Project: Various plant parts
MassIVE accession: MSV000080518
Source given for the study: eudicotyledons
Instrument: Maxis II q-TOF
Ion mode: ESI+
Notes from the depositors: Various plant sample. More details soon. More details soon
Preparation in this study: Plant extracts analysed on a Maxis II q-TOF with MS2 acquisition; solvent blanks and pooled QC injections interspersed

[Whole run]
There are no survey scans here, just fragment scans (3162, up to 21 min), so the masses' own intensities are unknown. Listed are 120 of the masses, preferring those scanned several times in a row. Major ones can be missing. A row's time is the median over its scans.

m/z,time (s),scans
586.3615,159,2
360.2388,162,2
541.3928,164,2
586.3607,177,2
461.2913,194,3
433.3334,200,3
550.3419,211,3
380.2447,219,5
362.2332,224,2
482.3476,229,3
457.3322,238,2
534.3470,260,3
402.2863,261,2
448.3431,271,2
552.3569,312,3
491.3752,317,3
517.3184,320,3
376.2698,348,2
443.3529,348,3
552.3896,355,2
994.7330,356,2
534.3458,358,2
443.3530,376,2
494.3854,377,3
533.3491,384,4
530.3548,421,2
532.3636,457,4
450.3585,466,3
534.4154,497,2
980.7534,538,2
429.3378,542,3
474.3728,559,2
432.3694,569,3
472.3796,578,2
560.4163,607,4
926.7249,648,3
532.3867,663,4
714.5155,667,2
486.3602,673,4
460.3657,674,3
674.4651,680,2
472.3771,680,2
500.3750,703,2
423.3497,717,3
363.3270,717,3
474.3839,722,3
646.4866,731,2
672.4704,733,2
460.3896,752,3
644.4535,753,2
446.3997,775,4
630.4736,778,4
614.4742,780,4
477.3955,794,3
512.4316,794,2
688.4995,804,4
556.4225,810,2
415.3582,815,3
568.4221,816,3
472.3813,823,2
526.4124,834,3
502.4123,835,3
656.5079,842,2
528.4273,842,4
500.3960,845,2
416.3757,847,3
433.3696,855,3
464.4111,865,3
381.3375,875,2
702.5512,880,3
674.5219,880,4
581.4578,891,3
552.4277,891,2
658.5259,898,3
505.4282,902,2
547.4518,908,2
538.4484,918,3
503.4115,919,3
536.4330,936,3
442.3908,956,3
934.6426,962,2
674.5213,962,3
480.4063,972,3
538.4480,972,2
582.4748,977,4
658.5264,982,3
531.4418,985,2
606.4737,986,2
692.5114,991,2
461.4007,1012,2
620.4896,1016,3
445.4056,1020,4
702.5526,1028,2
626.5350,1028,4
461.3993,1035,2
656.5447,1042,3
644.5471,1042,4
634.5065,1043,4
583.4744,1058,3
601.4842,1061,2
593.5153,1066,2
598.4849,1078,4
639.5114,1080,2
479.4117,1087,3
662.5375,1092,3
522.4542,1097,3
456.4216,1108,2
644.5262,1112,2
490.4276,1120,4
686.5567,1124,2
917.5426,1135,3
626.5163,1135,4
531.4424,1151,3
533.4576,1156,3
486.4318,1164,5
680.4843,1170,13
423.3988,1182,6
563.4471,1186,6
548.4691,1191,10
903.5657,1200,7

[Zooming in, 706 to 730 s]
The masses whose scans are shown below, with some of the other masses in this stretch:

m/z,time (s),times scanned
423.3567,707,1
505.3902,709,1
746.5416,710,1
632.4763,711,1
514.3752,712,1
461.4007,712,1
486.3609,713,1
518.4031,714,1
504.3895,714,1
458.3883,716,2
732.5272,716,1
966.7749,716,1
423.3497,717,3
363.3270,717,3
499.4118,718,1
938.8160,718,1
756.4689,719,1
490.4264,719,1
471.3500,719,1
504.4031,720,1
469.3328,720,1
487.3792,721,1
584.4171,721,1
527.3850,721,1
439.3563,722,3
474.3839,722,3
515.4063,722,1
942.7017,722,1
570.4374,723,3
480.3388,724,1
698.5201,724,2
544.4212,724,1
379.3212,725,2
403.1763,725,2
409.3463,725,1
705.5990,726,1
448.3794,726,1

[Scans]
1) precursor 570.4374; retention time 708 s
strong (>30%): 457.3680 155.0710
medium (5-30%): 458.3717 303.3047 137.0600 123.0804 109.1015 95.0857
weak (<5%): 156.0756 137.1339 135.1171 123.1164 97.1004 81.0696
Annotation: Formula candidates: C32H60NO7+, score 0.74. Assuming C32H60NO7+: assigned product ions: 457.3680 C30H49O3+, 303.3047 C22H39+, 155.0710 C8H11O3+, 137.0600 C8H9O2+, 123.0804 C8H11O+, 109.1015 C8H13+, 95.0857 C7H11+.

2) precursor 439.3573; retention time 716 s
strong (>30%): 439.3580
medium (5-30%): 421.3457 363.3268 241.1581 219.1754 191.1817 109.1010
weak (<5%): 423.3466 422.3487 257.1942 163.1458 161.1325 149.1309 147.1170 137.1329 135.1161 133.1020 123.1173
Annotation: The ion is C30H47O2+.
Peaks: 439.3580: C30H47O2+ (precursor); 421.3457: C30H45O+ (loss of H2O); 363.3268: C24H43O2+ (loss of C6H4); 241.1581: C17H21O+ (loss of C13H26O); 219.1754: C15H23O+; 137.1329: C10H17+; 109.1010: C8H13+

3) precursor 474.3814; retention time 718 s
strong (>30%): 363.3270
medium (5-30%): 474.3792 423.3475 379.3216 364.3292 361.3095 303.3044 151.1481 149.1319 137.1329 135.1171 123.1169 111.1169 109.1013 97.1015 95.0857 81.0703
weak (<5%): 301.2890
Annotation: Small ions: 151.1481 C11H19+, 137.1329 C10H17+, 111.1169 C8H15+, 109.1013 C8H13+, 97.1015 C7H13+, 95.0857 C7H11+, 81.0703 C6H9+.

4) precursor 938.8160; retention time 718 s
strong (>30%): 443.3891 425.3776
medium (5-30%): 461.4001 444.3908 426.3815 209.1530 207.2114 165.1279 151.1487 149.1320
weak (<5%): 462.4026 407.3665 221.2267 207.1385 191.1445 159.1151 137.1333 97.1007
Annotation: Best ion formula, uncertain: C60H108NO6+.
Peaks: 461.4001: C30H53O3+; 443.3891: C30H51O2+; 425.3776: C30H49O+; 407.3665: C30H47+; 207.2114: C15H27+; 165.1279: C11H17O+; 151.1487: C11H19+

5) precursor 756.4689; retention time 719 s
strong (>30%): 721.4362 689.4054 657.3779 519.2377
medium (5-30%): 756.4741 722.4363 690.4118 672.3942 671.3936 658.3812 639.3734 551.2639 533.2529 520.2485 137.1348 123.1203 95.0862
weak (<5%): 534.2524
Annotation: Best ion formula, uncertain: C43H66NO10+.
Peaks: 756.4741: C43H66NO10+ (precursor); 721.4362: C43H61O9+ (loss of H2O + NH3); 690.4118: C42H58O8+•; 689.4054: C42H57O8+; 671.3936: C42H55O7+; 657.3779: C41H53O7+; 639.3734: C41H51O6+; 95.0862: C7H11+

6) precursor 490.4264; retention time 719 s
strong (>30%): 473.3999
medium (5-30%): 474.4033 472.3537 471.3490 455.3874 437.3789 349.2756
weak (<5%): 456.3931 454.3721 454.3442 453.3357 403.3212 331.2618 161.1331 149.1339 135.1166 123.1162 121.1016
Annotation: C31H56NO3+; most likely C31H52O3 as [M+NH4]+. No structure assigned.
Peaks: 473.3999: C31H53O3+ (loss of NH3); 455.3874: C31H51O2+ (loss of H2O + NH3); 437.3789: C31H49O+ (loss of 2 H2O + NH3); 403.3212: C26H43O3+ (loss of C5H13N); 349.2756: C22H37O3+ (loss of C9H19N)

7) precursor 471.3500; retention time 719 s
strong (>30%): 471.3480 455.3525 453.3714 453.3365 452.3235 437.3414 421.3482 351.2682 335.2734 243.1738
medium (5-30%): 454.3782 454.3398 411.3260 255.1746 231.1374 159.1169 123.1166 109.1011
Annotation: Best ion formula, uncertain: C30H47O4+.
Peaks: 471.3480: C30H47O4+ (precursor); 453.3365: C30H45O3+ (loss of H2O); 411.3260: C28H43O2+ (loss of C2H4O2); 351.2682: C25H35O+ (loss of C5H12O3); 335.2734: C25H35+ (loss of C5H12O4); 255.1746: C18H23O+; 243.1738: C17H23O+; 231.1374: C15H19O2+; 109.1011: C8H13+

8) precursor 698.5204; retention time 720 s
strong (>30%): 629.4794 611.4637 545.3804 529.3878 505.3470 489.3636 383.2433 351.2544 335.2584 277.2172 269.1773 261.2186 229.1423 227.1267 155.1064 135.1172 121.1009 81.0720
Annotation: Unassigned.

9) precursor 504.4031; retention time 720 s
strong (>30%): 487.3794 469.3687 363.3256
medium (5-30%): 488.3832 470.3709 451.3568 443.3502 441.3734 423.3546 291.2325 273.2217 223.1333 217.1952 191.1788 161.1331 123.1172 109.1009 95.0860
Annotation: C31H54NO4+; most likely C31H50O4 as [M+NH4]+. No structure assigned.
Peaks: 487.3794: C31H51O4+ (loss of NH3); 469.3687: C31H49O3+ (loss of H2O + NH3); 451.3568: C31H47O2+ (loss of 2 H2O + NH3); 441.3734: C30H49O2+ (loss of CH5NO2); 363.3256: C24H43O2+ (loss of C7H11NO2); 291.2325: C19H31O2+; 273.2217: C19H29O+; 223.1333: C13H19O3+; 217.1952: C16H25+; 109.1009: C8H13+; 95.0860: C7H11+

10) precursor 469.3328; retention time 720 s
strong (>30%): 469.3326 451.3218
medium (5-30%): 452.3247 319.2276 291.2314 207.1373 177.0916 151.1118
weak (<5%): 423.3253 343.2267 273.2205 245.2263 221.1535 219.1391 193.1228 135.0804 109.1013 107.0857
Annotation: The ion is C30H45O4+.
Peaks: 469.3326: C30H45O4+ (precursor); 451.3218: C30H43O3+ (loss of H2O); 423.3253: C29H43O2+ (loss of CH2O2); 319.2276: C20H31O3+ (loss of C10H14O); 291.2314: C19H31O2+ (loss of C11H14O2); 273.2205: C19H29O+ (loss of C11H16O3); 245.2263: C18H29+; 221.1535: C14H21O2+; 177.0916: C11H13O2+; 151.1118: C10H15O+; 107.0857: C8H11+

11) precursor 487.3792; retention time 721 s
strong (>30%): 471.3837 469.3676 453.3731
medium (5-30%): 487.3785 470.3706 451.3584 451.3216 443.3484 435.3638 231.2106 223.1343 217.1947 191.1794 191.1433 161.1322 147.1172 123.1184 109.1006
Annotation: The ion is C31H51O4+.

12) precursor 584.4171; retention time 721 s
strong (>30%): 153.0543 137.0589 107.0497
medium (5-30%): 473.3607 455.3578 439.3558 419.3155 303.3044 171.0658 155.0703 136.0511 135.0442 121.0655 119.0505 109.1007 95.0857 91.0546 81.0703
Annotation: Small ions: 95.0857 C7H11+, 91.0546 C7H7+, 81.0703 C6H9+.

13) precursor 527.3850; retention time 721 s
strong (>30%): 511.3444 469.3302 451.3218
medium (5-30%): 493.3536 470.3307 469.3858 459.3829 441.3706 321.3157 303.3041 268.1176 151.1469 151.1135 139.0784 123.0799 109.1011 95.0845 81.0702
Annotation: Best ion formula, uncertain: C32H51N2O4+. Another ion of the same compound would help confirm this.
Peaks: 469.3302: C30H45O4+ (loss of C2H6N2); 459.3829: C30H51O3+ (loss of C2N2O); 451.3218: C30H43O3+ (loss of C2H8N2O); 321.3157: C22H41O+; 303.3041: C22H39+; 123.0799: C8H11O+; 109.1011: C8H13+; 81.0702: C6H9+

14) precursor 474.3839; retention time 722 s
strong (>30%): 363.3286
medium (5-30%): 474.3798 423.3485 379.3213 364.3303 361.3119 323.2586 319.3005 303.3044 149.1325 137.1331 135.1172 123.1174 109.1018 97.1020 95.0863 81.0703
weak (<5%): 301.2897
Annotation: Small ions: 137.1331 C10H17+, 109.1018 C8H13+, 97.1020 C7H13+, 95.0863 C7H11+, 81.0703 C6H9+.

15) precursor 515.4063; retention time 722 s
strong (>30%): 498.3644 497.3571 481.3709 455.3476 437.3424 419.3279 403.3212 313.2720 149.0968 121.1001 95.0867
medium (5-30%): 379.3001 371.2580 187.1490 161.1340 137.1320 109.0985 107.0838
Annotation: Small ions: 95.0867 C7H11+.

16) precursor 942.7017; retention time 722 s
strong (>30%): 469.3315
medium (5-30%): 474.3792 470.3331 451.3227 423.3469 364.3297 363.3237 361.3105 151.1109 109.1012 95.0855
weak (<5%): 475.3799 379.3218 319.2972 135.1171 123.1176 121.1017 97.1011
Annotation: Small ions: 109.1012 C8H13+, 95.0855 C7H11+.

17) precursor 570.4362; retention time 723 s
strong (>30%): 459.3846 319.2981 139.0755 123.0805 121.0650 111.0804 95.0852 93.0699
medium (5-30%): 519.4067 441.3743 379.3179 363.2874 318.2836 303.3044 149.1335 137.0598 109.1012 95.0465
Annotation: Best ion formula, uncertain: C32H60NO7+.
Peaks: 459.3846: C30H51O3+; 441.3743: C30H49O2+; 303.3044: C22H39+; 139.0755: C8H11O2+; 137.0598: C8H9O2+; 123.0805: C8H11O+; 121.0650: C8H9O+; 111.0804: C7H11O+; 109.1012: C8H13+; 95.0852: C7H11+; 93.0699: C7H9+

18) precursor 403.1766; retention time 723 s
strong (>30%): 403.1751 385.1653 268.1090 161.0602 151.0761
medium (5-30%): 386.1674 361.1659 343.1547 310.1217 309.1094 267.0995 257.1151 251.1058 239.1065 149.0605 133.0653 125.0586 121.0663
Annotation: C22H27O7+; most likely C22H26O7 as [M+H]+. No structure assigned.
Peaks: 403.1751: C22H27O7+ (precursor); 385.1653: C22H25O6+ (loss of H2O); 361.1659: C20H25O6+ (loss of C2H2O); 343.1547: C20H23O5+ (loss of C2H4O2); 310.1217: C19H18O4+•; 268.1090: C17H16O3+•; 239.1065: C16H15O2+ (loss of C6H12O5); 161.0602: C10H9O2+; 151.0761: C9H11O2+; 149.0605: C9H9O2+; 133.0653: C9H9O+; 121.0663: C8H9O+

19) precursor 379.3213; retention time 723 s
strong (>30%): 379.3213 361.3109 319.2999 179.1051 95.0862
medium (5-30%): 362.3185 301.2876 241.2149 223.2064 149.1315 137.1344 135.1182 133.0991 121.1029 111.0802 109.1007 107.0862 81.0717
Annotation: Best ion formula, uncertain: C24H43O3+.
Peaks: 379.3213: C24H43O3+ (precursor); 362.3185: C24H42O2+•; 361.3109: C24H41O2+ (loss of H2O); 319.2999: C22H39O+ (loss of C2H4O2); 223.2064: C15H27O+ (loss of C9H16O2); 111.0802: C7H11O+; 109.1007: C8H13+; 107.0862: C8H11+; 95.0862: C7H11+

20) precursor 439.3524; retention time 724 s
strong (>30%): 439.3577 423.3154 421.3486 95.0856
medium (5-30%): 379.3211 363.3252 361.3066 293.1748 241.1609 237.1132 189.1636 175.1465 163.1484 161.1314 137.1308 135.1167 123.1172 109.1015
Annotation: Best ion formula, uncertain: C25H47N2O4+.
Peaks: 439.3577: C25H47N2O4+ (precursor); 379.3211: C24H43O3+ (loss of CH4N2O); 361.3066: C19H41N2O4+ (loss of C6H6); 241.1609: C17H21O+; 237.1132: C13H17O4+; 189.1636: C14H21+; 109.1015: C8H13+; 95.0856: C7H11+

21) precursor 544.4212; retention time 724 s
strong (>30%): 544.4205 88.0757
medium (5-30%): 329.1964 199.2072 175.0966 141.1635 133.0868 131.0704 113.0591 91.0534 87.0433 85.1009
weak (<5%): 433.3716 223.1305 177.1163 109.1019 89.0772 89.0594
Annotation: Formula candidates: C30H58NO7+, score 0.80. Assuming C30H58NO7+: assigned ions: 433.3716 C28H49O3+, 329.1964 C17H29O6+, 199.2072 C13H27O+, 175.0966 C8H15O4+, 141.1635 C10H21+, 131.0704 C6H11O3+, 113.0591 C6H9O2+, 85.1009 C6H13+.

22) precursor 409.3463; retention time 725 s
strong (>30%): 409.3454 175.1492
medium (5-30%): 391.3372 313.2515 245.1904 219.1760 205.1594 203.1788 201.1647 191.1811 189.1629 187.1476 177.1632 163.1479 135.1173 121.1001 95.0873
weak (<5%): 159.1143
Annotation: The ion is C29H45O+.
Peaks: 409.3454: C29H45O+ (precursor); 391.3372: C29H43+ (loss of H2O); 245.1904: C17H25O+ (loss of C12H20); 219.1760: C15H23O+ (loss of C14H22); 205.1594: C14H21O+; 201.1647: C15H21+; 191.1811: C14H23+; 187.1476: C14H19+
Chance of each structure for C29H44O [M+H]+: 24-Norursa-3,12-dien-11-one, CC1=CCCC2(C)C1CCC1(C)C2C(=O)C=C2C3C(C)C(C)CCC3(C)CCC21C (0.11); CC1=CC2C(CCC3(C)C2CC=C2C4CC(C)CCC4(C)CCC23C)C(C)(C)C1=O (0.03); none of these (0.86)

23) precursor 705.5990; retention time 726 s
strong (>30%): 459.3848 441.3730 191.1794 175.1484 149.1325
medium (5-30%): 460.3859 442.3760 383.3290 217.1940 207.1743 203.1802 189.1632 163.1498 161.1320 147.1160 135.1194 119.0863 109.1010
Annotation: Small ions: 119.0863 C9H11+, 109.1010 C8H13+.

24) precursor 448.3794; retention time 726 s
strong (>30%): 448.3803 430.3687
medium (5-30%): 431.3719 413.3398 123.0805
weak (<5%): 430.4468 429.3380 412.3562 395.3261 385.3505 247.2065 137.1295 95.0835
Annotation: The ion is C28H50NO3+. This scan alone may not settle the call.
Peaks: 448.3803: C28H50NO3+ (precursor); 430.3687: C28H48NO2+ (loss of H2O); 123.0805: C8H11O+

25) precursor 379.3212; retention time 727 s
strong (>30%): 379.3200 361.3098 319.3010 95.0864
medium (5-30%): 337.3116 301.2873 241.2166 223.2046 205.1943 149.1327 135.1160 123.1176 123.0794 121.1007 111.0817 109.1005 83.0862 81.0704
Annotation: Best ion formula, uncertain: C24H43O3+.
Peaks: 379.3200: C24H43O3+ (precursor); 361.3098: C24H41O2+ (loss of H2O); 337.3116: C22H41O2+ (loss of C2H2O); 319.3010: C22H39O+ (loss of C2H4O2); 241.2166: C15H29O2+ (loss of C9H14O); 111.0817: C7H11O+; 109.1005: C8H13+; 95.0864: C7H11+; 83.0862: C6H11+; 81.0704: C6H9+

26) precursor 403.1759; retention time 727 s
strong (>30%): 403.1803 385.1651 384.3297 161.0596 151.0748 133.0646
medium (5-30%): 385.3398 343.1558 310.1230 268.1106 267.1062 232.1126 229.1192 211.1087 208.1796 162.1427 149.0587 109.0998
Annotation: Neutral losses: H2O to 385.1651, C2H4O2 to 343.1558.

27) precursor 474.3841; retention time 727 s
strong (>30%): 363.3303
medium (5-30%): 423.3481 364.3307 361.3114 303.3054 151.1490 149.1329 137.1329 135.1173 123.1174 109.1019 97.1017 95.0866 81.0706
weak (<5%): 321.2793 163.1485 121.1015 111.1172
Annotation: Small ions: 151.1490 C11H19+, 137.1329 C10H17+, 109.1019 C8H13+, 97.1017 C7H13+, 95.0866 C7H11+, 81.0706 C6H9+.

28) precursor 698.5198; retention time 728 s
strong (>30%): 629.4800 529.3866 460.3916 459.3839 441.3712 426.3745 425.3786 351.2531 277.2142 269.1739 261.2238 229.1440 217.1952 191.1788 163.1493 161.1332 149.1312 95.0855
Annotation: Small ions: 95.0855 C7H11+.

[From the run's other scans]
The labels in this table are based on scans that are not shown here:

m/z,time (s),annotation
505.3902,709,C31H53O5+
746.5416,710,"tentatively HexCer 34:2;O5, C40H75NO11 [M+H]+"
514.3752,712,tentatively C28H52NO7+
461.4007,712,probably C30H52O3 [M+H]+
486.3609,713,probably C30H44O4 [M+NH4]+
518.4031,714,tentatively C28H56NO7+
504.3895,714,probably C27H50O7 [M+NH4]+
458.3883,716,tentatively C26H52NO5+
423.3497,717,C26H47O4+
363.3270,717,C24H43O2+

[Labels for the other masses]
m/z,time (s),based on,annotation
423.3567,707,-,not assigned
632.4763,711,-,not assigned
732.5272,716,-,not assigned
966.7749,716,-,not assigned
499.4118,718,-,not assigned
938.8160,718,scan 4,tentatively C60H108NO6+
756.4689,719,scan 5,tentatively C43H66NO10+
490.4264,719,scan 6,probably C31H52O3 [M+NH4]+
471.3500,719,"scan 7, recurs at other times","tentatively C30H47O4+ (perhaps background, or a peak's tail)"
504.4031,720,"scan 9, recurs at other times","probably C31H50O4 [M+NH4]+ (perhaps background, or a peak's tail)"
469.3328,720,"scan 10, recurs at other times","C30H45O4+ (perhaps background, or a peak's tail)"
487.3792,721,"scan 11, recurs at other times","probably C31H51O4+ (perhaps background, or a peak's tail)"
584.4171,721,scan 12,not assigned
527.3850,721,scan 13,tentatively C32H51N2O4+
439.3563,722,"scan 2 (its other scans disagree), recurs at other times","C30H47O2+ (perhaps background, or a peak's tail)"
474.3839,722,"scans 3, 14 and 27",not assigned
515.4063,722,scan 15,not assigned
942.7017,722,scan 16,not assigned
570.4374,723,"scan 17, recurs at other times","tentatively C32H60NO7+ (perhaps background, or a peak's tail)"
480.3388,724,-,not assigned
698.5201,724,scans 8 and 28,not assigned
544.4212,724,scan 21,not assigned
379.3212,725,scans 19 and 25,tentatively C24H43O3+
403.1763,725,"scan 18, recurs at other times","probably C22H26O7 [M+H]+ (perhaps background, or a peak's tail)"
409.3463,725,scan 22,C29H45O+
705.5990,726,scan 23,not assigned
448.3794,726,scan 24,probably C28H50NO3+